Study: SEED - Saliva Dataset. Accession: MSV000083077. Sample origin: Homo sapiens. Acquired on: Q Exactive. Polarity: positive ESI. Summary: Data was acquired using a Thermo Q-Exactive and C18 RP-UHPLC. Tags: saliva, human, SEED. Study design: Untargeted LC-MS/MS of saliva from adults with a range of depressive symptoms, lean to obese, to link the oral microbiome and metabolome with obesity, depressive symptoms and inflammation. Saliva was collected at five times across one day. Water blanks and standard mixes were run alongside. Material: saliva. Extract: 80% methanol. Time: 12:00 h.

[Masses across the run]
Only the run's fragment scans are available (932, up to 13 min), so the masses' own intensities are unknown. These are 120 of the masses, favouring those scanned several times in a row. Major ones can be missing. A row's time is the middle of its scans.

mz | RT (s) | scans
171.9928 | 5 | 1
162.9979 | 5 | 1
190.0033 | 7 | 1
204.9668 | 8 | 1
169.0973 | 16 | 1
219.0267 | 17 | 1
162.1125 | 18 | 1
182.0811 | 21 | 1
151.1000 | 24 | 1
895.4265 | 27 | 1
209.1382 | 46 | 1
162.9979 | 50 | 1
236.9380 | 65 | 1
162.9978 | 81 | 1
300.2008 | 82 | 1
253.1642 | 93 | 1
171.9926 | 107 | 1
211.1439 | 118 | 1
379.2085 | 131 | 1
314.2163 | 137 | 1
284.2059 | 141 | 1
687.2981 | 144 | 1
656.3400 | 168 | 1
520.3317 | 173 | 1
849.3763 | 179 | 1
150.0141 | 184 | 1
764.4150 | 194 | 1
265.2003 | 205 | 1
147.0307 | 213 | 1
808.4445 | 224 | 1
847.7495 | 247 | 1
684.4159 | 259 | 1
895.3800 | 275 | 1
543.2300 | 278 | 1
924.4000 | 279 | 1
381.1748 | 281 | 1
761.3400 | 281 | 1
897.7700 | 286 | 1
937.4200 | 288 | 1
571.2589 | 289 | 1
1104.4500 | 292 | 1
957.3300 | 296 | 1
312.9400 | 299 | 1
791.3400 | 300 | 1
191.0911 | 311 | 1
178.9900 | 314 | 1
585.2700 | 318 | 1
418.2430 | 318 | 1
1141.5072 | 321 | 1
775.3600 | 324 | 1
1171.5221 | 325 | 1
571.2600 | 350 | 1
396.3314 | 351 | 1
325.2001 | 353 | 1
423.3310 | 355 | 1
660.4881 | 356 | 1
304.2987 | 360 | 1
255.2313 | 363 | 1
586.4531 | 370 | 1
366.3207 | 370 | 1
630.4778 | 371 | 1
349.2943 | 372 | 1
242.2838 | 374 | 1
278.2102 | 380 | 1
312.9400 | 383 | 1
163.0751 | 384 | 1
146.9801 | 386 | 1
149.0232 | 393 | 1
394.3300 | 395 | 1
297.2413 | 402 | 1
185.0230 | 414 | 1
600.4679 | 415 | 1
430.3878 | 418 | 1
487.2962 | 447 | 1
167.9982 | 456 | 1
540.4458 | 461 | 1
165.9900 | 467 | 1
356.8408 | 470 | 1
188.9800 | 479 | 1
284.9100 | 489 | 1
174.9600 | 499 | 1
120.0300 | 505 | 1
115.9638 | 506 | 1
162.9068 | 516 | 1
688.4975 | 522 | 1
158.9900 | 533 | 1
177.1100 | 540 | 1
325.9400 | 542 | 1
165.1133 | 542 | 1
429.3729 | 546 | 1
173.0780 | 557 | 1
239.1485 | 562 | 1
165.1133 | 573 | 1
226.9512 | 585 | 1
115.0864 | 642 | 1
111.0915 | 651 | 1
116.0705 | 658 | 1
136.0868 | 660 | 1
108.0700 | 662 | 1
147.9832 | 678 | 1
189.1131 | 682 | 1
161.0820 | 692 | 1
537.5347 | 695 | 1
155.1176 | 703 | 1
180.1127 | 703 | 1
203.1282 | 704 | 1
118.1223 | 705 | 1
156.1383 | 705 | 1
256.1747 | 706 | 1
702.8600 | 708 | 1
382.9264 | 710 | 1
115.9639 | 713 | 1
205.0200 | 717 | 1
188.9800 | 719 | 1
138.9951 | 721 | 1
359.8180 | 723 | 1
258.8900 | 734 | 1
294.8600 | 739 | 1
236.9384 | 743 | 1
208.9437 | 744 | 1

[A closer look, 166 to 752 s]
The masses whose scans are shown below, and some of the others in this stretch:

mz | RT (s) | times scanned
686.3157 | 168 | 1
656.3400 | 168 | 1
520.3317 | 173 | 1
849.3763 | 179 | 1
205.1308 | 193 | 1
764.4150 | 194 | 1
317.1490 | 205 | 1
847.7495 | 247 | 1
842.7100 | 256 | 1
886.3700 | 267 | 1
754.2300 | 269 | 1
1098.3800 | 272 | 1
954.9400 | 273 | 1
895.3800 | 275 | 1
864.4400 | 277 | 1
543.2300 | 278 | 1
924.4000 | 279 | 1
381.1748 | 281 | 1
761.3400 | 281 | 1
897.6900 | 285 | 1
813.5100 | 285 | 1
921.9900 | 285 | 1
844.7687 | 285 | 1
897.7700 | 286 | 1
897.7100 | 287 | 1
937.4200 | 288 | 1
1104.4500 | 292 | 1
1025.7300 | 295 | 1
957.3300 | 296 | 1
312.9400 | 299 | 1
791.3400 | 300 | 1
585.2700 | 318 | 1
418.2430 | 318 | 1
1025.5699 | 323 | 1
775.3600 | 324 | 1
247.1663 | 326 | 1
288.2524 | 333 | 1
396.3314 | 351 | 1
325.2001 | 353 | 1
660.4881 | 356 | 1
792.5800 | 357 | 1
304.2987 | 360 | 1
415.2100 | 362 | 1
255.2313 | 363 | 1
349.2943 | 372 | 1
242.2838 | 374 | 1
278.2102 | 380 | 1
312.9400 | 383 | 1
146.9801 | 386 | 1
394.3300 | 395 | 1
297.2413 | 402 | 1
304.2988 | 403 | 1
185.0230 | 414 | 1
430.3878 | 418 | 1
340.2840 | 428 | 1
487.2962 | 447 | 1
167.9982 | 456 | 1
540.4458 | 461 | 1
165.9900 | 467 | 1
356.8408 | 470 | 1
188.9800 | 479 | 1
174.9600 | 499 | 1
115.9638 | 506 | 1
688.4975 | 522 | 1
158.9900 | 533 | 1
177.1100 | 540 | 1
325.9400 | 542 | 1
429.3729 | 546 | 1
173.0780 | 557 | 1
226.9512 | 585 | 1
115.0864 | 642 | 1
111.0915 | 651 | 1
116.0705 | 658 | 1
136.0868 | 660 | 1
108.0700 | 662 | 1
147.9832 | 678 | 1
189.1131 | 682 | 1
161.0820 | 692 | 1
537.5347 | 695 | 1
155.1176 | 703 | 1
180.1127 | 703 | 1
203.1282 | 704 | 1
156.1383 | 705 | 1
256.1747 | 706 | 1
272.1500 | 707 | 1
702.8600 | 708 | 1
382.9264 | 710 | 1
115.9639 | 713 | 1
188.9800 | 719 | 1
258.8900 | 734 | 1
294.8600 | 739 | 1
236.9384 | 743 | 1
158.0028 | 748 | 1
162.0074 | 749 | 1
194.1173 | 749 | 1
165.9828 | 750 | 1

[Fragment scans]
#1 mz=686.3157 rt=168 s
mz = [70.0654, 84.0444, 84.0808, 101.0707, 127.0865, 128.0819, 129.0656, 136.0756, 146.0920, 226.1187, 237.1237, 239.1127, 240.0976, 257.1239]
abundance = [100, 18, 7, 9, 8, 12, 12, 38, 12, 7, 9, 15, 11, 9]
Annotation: Composition C32H44N7O10+; not identified further. Estimated probability 1.00.
Assigned peaks:
- 240.0976: C10H14N3O4+
- 237.1237: C12H17N2O3+
- 226.1187: C10H16N3O3+
- 146.0920: C5H12N3O2+
- 136.0756: C8H10NO+
- 129.0656: C5H9N2O2+
- 128.0819: C5H10N3O+
- 127.0865: C6H11N2O+
- 101.0707: C4H9N2O+
- 84.0808: C5H10N+
- 84.0444: C4H6NO+
- 70.0654: C4H8N+

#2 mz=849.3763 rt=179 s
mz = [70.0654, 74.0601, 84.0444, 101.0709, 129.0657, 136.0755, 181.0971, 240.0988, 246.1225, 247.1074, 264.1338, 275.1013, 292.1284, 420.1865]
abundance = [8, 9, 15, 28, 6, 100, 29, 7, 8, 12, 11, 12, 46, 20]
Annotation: Composition C41H53N8O12+; not identified further. Estimated probability 0.97.
Assigned peaks:
- 292.1284: C14H18N3O4+
- 264.1338: C13H18N3O3+
- 247.1074: C13H15N2O3+
- 181.0971: C9H13N2O2+
- 136.0755: C8H10NO+
- 129.0657: C5H9N2O2+
- 101.0709: C4H9N2O+
- 84.0444: C4H6NO+
- 74.0601: C3H8NO+
- 70.0654: C4H8N+

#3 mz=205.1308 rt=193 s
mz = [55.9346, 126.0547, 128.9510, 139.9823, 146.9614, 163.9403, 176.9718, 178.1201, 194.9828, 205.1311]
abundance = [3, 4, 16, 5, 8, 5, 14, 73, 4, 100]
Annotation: Composition C10H18N2NaO+; not identified further. Estimated probability 0.94.
Assigned peaks:
- 205.1311: precursor
- 178.1201: C9H17NNaO+

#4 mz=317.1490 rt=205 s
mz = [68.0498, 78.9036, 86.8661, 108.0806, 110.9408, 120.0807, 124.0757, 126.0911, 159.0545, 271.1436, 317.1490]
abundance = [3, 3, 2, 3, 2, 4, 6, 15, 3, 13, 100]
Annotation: Likely formula C17H20N2O4 ([M+H]+, ion C17H21N2O4+). Estimated probability 0.70.
Assigned peaks:
- 317.1490: precursor
- 271.1436: C16H19N2O2+
- 159.0545: C9H7N2O+
- 126.0911: C7H12NO+
- 124.0757: C7H10NO+
- 120.0807: C8H10N+
- 108.0806: C7H10N+
- 68.0498: C4H6N+

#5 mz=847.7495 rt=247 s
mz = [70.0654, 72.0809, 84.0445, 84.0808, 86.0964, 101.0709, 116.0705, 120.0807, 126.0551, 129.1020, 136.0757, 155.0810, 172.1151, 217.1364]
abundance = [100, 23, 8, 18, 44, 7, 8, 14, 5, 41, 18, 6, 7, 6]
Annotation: Low-mass fragments fit 126.0551 C6H8NO2+, 120.0807 C8H10N+, 116.0705 C5H10NO2+, 101.0709 C4H9N2O+, 86.0964 C5H12N+, 84.0808 C5H10N+, 84.0445 C4H6NO+, 72.0809 C4H10N+, 70.0654 C4H8N+. Commonly read as 86.0964 (leucine or isoleucine immonium), 84.0808 (lysine or pipecolate immonium), 70.0654 (proline immonium), though other structures fit.

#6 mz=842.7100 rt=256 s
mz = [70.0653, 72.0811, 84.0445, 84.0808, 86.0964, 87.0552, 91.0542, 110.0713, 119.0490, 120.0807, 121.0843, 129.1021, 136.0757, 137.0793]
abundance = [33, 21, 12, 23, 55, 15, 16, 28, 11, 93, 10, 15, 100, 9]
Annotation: Low-mass fragments fit 120.0807 C8H10N+, 91.0542 C7H7+, 87.0552 C3H7N2O+, 86.0964 C5H12N+, 84.0808 C5H10N+, 84.0445 C4H6NO+, 72.0811 C4H10N+, 70.0653 C4H8N+. Commonly read as 120.0807 (phenylalanine immonium), 91.0542 (benzyl or tropylium), 86.0964 (leucine or isoleucine immonium), though other structures fit.

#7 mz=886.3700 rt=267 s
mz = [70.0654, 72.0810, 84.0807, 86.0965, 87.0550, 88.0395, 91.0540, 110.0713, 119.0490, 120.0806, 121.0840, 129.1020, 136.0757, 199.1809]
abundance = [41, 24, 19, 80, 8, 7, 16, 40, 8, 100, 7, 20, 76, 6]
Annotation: Low-mass fragments fit 136.0757 C8H10NO+, 120.0806 C8H10N+, 91.0540 C7H7+, 88.0395 C3H6NO2+, 87.0550 C3H7N2O+, 86.0965 C5H12N+, 84.0807 C5H10N+, 72.0810 C4H10N+, 70.0654 C4H8N+. Commonly read as 136.0757 (tyrosine immonium), 120.0806 (phenylalanine immonium), 91.0540 (benzyl or tropylium), though other structures fit.

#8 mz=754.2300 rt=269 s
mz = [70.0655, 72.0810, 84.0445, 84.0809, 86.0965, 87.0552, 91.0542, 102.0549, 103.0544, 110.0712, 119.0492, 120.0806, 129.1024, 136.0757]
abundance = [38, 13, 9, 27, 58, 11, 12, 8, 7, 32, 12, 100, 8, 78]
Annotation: Low-mass fragments fit 136.0757 C8H10NO+, 129.1024 C6H13N2O+, 120.0806 C8H10N+, 103.0544 C8H7+, 102.0549 C4H8NO2+, 91.0542 C7H7+, 87.0552 C3H7N2O+, 86.0965 C5H12N+, 84.0809 C5H10N+, 84.0445 C4H6NO+, 72.0810 C4H10N+, 70.0655 C4H8N+. Commonly read as 136.0757 (tyrosine immonium), 120.0806 (phenylalanine immonium), 86.0965 (leucine or isoleucine immonium), though other structures fit. Tentative formulas, best first: C32H40N3O18+ 0.24.

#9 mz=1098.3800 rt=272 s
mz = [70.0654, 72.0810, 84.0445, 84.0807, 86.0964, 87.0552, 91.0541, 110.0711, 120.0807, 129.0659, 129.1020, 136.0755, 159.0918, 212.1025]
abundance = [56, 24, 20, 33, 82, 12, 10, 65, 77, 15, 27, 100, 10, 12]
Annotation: Low-mass fragments fit 159.0918 C10H11N2+, 129.0659 C5H9N2O2+, 120.0807 C8H10N+, 110.0711 C5H8N3+, 91.0541 C7H7+, 87.0552 C3H7N2O+, 86.0964 C5H12N+, 84.0807 C5H10N+, 84.0445 C4H6NO+, 72.0810 C4H10N+, 70.0654 C4H8N+. Commonly read as 120.0807 (phenylalanine immonium), 110.0711 (histidine immonium), 86.0964 (leucine or isoleucine immonium), though other structures fit.

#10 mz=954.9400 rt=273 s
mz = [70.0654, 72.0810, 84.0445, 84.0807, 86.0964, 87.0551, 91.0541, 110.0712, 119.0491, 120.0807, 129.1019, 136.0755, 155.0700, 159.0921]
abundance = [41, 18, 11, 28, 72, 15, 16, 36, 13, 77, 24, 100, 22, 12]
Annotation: Low-mass fragments fit 120.0807 C8H10N+, 91.0541 C7H7+, 87.0551 C3H7N2O+, 86.0964 C5H12N+, 84.0807 C5H10N+, 84.0445 C4H6NO+, 72.0810 C4H10N+, 70.0654 C4H8N+. Commonly read as 120.0807 (phenylalanine immonium), 91.0541 (benzyl or tropylium), 86.0964 (leucine or isoleucine immonium), though other structures fit.

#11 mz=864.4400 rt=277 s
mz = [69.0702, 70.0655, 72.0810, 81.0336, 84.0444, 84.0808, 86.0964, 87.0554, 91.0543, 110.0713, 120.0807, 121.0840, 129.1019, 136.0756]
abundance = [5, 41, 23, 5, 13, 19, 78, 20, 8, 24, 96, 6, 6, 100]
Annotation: Low-mass fragments fit 120.0807 C8H10N+, 91.0543 C7H7+, 87.0554 C3H7N2O+, 86.0964 C5H12N+, 84.0808 C5H10N+, 84.0444 C4H6NO+, 81.0336 C5H5O+, 72.0810 C4H10N+, 70.0655 C4H8N+. Commonly read as 120.0807 (phenylalanine immonium), 86.0964 (leucine or isoleucine immonium), 84.0808 (lysine or pipecolate immonium), though other structures fit.

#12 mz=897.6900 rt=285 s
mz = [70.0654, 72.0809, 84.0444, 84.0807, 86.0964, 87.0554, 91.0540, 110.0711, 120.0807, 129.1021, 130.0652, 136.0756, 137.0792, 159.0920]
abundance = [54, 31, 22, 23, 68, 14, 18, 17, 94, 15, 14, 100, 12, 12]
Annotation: Low-mass fragments fit 159.0920 C10H11N2+, 130.0652 C9H8N+, 120.0807 C8H10N+, 110.0711 C5H8N3+, 91.0540 C7H7+, 87.0554 C3H7N2O+, 86.0964 C5H12N+, 84.0807 C5H10N+, 84.0444 C4H6NO+, 72.0809 C4H10N+, 70.0654 C4H8N+. Commonly read as 120.0807 (phenylalanine immonium), 110.0711 (histidine immonium), 91.0540 (benzyl or tropylium), though other structures fit.

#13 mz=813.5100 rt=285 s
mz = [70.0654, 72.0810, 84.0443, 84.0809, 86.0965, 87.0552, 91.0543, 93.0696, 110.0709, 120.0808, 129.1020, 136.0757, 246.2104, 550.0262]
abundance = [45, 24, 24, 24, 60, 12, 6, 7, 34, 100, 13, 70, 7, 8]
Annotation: Low-mass fragments fit 120.0808 C8H10N+, 110.0709 C5H8N3+, 93.0696 C7H9+, 91.0543 C7H7+, 87.0552 C3H7N2O+, 86.0965 C5H12N+, 84.0809 C5H10N+, 84.0443 C4H6NO+, 72.0810 C4H10N+, 70.0654 C4H8N+. Commonly read as 120.0808 (phenylalanine immonium), 110.0709 (histidine immonium), 86.0965 (leucine or isoleucine immonium), though other structures fit.

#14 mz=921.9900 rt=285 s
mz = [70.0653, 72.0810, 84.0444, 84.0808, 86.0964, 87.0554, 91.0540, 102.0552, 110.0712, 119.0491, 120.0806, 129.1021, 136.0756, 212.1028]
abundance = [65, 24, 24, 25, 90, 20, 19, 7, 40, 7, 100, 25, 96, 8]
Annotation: Low-mass fragments fit 120.0806 C8H10N+, 102.0552 C4H8NO2+, 91.0540 C7H7+, 87.0554 C3H7N2O+, 86.0964 C5H12N+, 84.0808 C5H10N+, 84.0444 C4H6NO+, 72.0810 C4H10N+, 70.0653 C4H8N+. Commonly read as 120.0806 (phenylalanine immonium), 91.0540 (benzyl or tropylium), 86.0964 (leucine or isoleucine immonium), though other structures fit.

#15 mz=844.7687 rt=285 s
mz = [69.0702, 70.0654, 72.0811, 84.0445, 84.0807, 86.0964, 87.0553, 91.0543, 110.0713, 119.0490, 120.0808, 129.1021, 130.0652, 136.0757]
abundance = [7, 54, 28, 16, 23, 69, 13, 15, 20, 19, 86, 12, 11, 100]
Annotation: Low-mass fragments fit 130.0652 C9H8N+, 120.0808 C8H10N+, 91.0543 C7H7+, 87.0553 C3H7N2O+, 86.0964 C5H12N+, 84.0807 C5H10N+, 84.0445 C4H6NO+, 72.0811 C4H10N+, 70.0654 C4H8N+, 69.0702 C5H9+. Commonly read as 120.0808 (phenylalanine immonium), 86.0964 (leucine or isoleucine immonium), 84.0807 (lysine or pipecolate immonium), though other structures fit.

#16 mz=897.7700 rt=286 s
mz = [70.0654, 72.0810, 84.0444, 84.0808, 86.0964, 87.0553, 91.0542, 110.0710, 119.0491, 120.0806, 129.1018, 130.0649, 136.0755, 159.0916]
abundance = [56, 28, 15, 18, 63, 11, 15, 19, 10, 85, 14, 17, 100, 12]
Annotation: Low-mass fragments fit 159.0916 C10H11N2+, 130.0649 C9H8N+, 120.0806 C8H10N+, 110.0710 C5H8N3+, 91.0542 C7H7+, 87.0553 C3H7N2O+, 86.0964 C5H12N+, 84.0808 C5H10N+, 84.0444 C4H6NO+, 72.0810 C4H10N+, 70.0654 C4H8N+. Commonly read as 130.0649 (indole methylene), 120.0806 (phenylalanine immonium), 110.0710 (histidine immonium), though other structures fit.

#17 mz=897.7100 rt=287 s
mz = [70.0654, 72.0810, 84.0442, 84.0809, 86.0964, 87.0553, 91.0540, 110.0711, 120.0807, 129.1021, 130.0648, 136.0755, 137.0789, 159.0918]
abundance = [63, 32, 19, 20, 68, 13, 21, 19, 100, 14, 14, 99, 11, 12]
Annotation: Low-mass fragments fit 159.0918 C10H11N2+, 130.0648 C9H8N+, 120.0807 C8H10N+, 110.0711 C5H8N3+, 91.0540 C7H7+, 87.0553 C3H7N2O+, 86.0964 C5H12N+, 84.0809 C5H10N+, 84.0442 C4H6NO+, 72.0810 C4H10N+, 70.0654 C4H8N+. Commonly read as 120.0807 (phenylalanine immonium), 110.0711 (histidine immonium), 91.0540 (benzyl or tropylium), though other structures fit.

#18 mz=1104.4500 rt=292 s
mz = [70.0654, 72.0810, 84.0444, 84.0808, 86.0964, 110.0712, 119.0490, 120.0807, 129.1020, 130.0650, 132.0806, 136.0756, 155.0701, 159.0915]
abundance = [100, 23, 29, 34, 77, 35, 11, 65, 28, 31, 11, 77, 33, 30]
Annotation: Low-mass fragments fit 159.0915 C10H11N2+, 132.0806 C9H10N+, 130.0650 C9H8N+, 120.0807 C8H10N+, 86.0964 C5H12N+, 84.0808 C5H10N+, 84.0444 C4H6NO+, 72.0810 C4H10N+, 70.0654 C4H8N+. Commonly read as 159.0915 (tryptophan immonium), 130.0650 (indole methylene), 120.0807 (phenylalanine immonium), though other structures fit.

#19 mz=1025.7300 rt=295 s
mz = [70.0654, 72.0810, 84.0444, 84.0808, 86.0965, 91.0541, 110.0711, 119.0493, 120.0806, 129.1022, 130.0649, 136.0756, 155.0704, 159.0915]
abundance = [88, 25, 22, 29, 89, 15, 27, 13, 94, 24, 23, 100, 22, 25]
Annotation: Low-mass fragments fit 159.0915 C10H11N2+, 155.0704 C8H11O3+, 130.0649 C9H8N+, 120.0806 C8H10N+, 110.0711 C5H8N3+, 91.0541 C7H7+, 86.0965 C5H12N+, 84.0808 C5H10N+, 84.0444 C4H6NO+, 72.0810 C4H10N+, 70.0654 C4H8N+. Commonly read as 159.0915 (tryptophan immonium), 130.0649 (indole methylene), 120.0806 (phenylalanine immonium), though other structures fit.

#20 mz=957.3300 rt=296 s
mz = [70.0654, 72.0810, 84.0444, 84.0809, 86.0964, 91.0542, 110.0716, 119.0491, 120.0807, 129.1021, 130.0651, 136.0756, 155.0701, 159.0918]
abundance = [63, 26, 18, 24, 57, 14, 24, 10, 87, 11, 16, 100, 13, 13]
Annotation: Low-mass fragments fit 159.0918 C10H11N2+, 130.0651 C9H8N+, 120.0807 C8H10N+, 91.0542 C7H7+, 86.0964 C5H12N+, 84.0809 C5H10N+, 84.0444 C4H6NO+, 72.0810 C4H10N+, 70.0654 C4H8N+. Commonly read as 130.0651 (indole methylene), 120.0807 (phenylalanine immonium), 86.0964 (leucine or isoleucine immonium), though other structures fit.

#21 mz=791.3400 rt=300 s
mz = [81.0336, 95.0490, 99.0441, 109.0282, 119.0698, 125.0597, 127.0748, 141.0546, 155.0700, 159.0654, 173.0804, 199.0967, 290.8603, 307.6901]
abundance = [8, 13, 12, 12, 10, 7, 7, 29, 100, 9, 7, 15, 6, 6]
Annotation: Low-mass fragments fit 125.0597 C7H9O2+, 119.0698 C5H11O3+, 99.0441 C5H7O2+, 81.0336 C5H5O+.

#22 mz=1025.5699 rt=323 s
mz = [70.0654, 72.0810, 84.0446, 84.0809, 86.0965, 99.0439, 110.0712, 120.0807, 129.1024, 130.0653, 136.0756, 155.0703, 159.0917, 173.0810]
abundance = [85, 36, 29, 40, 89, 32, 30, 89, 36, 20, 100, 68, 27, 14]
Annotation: Low-mass fragments fit 159.0917 C10H11N2+, 155.0703 C8H11O3+, 130.0653 C9H8N+, 129.1024 C6H13N2O+, 120.0807 C8H10N+, 86.0965 C5H12N+, 84.0809 C5H10N+, 84.0446 C4H6NO+, 72.0810 C4H10N+, 70.0654 C4H8N+. Commonly read as 159.0917 (tryptophan immonium), 130.0653 (indole methylene), 120.0807 (phenylalanine immonium), though other structures fit.

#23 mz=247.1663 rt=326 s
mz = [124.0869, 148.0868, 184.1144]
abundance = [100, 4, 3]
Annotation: Ion formula probably C12H19N6+. Estimated probability 0.73.
Assigned peaks:
- 124.0869: C6H10N3+

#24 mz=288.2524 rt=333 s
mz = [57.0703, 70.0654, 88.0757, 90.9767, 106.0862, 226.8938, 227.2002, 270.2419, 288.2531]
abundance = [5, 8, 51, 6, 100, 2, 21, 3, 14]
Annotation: [M+H]+, C16H33NO3, CCCCCCCCCCCC(=O)N(CCO)CCO, Lauryl diethanolamide [level 2] Chain isomers are possible.
Assigned peaks:
- 288.2531: precursor
- 270.2419: C16H32NO2+
- 227.2002: C14H27O2+
- 106.0862: C4H12NO2+
- 88.0757: C4H10NO+
- 70.0654: C4H8N+
- 57.0703: C4H9+

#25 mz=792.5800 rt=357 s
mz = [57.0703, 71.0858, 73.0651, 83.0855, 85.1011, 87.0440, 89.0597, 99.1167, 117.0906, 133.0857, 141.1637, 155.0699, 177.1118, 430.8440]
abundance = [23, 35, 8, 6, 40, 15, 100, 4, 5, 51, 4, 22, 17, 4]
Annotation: Low-mass fragments fit 89.0597 C4H9O2+, 87.0440 C4H7O2+, 85.1011 C6H13+, 83.0855 C6H11+, 73.0651 C4H9O+, 71.0858 C5H11+, 57.0703 C4H9+. Commonly read as 89.0597 (polyethylene glycol unit), though other structures fit.

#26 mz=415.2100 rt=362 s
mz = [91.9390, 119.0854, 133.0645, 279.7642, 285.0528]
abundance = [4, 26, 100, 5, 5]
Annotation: Ion formula probably C24H31O6+. Another ion of the same compound would help confirm this. Estimated probability 0.51.
Assigned peaks:
- 133.0645: C9H9O+
- 119.0854: C9H11+

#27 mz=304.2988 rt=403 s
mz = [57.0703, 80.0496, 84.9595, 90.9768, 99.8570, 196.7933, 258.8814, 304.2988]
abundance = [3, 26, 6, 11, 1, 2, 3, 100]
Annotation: Cetylpyridinium, CCCCCCCCCCCCCCCC[n+]1ccccc1 or a close isomer (C21H38N, [M]+). Estimated probability 0.95. Class: Pyridines and derivatives.
Assigned peaks:
- 304.2988: precursor
- 80.0496: C5H6N+
- 57.0703: C4H9+

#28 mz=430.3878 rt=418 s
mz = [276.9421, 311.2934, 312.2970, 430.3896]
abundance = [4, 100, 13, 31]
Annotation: Composition C25H52NO4+; not identified further. Estimated probability 0.91.
Assigned peaks:
- 430.3896: precursor
- 311.2934: C20H39O2+

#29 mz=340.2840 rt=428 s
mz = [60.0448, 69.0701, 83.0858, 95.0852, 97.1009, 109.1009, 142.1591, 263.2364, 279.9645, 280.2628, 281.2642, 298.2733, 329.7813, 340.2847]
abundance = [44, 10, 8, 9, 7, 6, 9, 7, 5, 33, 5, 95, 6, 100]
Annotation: Composition C20H38NO3+; not identified further. Estimated probability 1.00.
Assigned peaks:
- 340.2847: precursor
- 298.2733: C18H36NO2+
- 280.2628: C18H34NO+
- 263.2364: C18H31O+
- 142.1591: C9H20N+
- 109.1009: C8H13+
- 97.1009: C7H13+
- 95.0852: C7H11+
- 83.0858: C6H11+
- 69.0701: C5H9+
- 60.0448: C2H6NO+

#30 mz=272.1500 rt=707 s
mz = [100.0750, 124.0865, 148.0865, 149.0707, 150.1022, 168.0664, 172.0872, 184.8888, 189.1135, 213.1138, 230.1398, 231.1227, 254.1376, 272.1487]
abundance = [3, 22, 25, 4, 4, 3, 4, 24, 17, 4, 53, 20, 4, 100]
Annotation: Composition C14H18N5O+; not identified further. Another ion of the same compound would help confirm this. Estimated probability 0.96.
Assigned peaks:
- 272.1487: precursor
- 231.1227: C12H15N4O+
- 230.1398: C12H16N5+
- 213.1138: C12H13N4+
- 189.1135: C10H13N4+
- 172.0872: C10H10N3+
- 150.1022: C8H12N3+
- 149.0707: C8H9N2O+
- 148.0865: C8H10N3+
- 124.0865: C6H10N3+
- 100.0750: C5H10NO+

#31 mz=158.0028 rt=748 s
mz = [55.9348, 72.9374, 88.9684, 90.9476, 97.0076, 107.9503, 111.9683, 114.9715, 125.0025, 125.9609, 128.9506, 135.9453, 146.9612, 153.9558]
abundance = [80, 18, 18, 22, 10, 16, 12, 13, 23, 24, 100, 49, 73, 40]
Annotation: Likely inorganic or metal-containing ion. Estimated probability 0.80.

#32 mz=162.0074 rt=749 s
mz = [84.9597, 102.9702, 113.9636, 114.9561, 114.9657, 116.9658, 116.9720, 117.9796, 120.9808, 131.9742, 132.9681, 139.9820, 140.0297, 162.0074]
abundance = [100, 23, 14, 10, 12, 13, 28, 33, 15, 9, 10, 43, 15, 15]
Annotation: Likely inorganic or metal-containing ion. Estimated probability 0.80.

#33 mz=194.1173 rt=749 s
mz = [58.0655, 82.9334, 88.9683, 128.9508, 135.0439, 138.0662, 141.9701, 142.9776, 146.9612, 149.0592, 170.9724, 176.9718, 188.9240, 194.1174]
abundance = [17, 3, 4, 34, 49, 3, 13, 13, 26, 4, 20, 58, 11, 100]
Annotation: Composition C11H16NO2+; not identified further. A better scan would help confirm this. Much of the strong signal is not assigned to this ion.

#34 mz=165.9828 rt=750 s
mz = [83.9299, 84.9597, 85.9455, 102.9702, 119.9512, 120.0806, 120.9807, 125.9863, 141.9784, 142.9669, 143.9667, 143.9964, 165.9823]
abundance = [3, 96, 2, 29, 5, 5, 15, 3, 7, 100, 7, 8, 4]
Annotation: Likely inorganic or metal-containing ion. Estimated probability 0.80.

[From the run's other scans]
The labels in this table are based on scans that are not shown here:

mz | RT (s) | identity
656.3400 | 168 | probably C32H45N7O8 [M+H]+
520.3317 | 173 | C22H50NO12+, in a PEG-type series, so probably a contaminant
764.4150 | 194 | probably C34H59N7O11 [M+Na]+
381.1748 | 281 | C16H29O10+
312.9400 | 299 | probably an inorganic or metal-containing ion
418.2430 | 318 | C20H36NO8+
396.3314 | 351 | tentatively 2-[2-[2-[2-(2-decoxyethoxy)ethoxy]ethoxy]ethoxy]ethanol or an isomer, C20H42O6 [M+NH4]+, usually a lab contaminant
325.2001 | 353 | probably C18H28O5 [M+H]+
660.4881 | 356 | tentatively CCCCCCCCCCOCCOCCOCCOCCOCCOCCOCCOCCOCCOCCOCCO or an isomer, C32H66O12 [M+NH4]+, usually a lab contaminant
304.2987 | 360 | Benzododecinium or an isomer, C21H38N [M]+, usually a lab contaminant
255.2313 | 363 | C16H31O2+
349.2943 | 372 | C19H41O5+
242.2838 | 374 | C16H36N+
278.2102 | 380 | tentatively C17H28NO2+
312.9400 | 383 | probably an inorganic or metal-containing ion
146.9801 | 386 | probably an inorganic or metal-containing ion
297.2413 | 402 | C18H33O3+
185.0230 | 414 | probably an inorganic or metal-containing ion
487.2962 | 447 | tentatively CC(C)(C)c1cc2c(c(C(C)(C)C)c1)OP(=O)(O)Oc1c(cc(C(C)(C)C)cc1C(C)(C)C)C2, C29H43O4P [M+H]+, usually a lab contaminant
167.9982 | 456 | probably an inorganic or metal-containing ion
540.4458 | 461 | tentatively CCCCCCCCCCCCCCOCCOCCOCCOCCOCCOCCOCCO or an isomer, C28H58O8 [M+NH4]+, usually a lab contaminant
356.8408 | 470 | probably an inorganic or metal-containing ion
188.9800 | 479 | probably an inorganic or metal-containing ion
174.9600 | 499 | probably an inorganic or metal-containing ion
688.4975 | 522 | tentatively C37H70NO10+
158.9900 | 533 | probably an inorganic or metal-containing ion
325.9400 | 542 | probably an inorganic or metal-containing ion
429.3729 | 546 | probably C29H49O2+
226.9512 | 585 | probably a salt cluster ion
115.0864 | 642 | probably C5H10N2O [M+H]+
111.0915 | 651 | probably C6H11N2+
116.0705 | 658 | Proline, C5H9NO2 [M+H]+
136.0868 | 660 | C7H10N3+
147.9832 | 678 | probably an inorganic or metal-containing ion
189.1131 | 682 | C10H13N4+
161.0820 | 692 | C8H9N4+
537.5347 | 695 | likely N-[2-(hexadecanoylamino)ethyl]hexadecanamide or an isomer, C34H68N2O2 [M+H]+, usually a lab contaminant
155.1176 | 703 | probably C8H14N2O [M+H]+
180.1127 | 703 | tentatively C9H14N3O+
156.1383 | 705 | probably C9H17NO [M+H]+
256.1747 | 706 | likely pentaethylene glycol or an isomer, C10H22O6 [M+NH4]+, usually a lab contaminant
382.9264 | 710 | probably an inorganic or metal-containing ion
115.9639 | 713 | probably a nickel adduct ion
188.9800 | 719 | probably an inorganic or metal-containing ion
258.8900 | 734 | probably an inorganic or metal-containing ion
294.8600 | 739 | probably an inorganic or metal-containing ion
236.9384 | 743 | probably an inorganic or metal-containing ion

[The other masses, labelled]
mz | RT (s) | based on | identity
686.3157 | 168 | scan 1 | C32H44N7O10+
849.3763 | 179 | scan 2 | C41H53N8O12+
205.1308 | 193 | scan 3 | C10H18N2NaO+
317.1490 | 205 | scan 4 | probably C17H20N2O4 [M+H]+
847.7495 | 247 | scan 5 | unknown
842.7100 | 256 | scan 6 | unknown
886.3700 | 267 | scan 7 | unknown
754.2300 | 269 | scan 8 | unknown
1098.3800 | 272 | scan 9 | unknown
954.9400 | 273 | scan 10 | unknown
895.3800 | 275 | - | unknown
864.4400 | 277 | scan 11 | unknown
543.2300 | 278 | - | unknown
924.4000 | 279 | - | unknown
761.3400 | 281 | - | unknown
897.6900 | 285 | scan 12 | unknown
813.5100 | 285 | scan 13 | unknown
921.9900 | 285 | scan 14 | unknown
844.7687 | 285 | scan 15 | unknown
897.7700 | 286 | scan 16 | unknown
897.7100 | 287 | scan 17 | unknown
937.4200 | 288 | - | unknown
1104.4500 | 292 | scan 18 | unknown
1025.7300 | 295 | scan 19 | unknown
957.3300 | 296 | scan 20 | unknown
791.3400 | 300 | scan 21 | unknown
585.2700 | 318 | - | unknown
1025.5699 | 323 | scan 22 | unknown
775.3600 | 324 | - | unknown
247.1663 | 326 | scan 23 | tentatively C12H19N6+
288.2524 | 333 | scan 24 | putatively Lauryl diethanolamide or an isomer, C16H33NO3 [M+H]+, usually a lab contaminant
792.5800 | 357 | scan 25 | unknown
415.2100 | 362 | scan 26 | tentatively C24H31O6+
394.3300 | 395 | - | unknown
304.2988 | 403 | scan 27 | Cetylpyridinium or an isomer, C21H38N [M]+, usually a lab contaminant
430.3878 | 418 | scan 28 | C25H52NO4+
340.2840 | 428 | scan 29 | C20H38NO3+
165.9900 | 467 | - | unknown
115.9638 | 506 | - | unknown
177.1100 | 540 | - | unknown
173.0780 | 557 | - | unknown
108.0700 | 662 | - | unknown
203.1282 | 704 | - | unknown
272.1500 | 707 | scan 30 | probably C14H18N5O+
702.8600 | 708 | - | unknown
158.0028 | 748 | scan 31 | probably an inorganic or metal-containing ion
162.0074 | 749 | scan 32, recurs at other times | probably an inorganic or metal-containing ion (perhaps background, or a peak's tail)
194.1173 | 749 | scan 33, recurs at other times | probably C11H16NO2+ (the spectrum may be mixed) (perhaps background, or a peak's tail)
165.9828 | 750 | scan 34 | probably an inorganic or metal-containing ion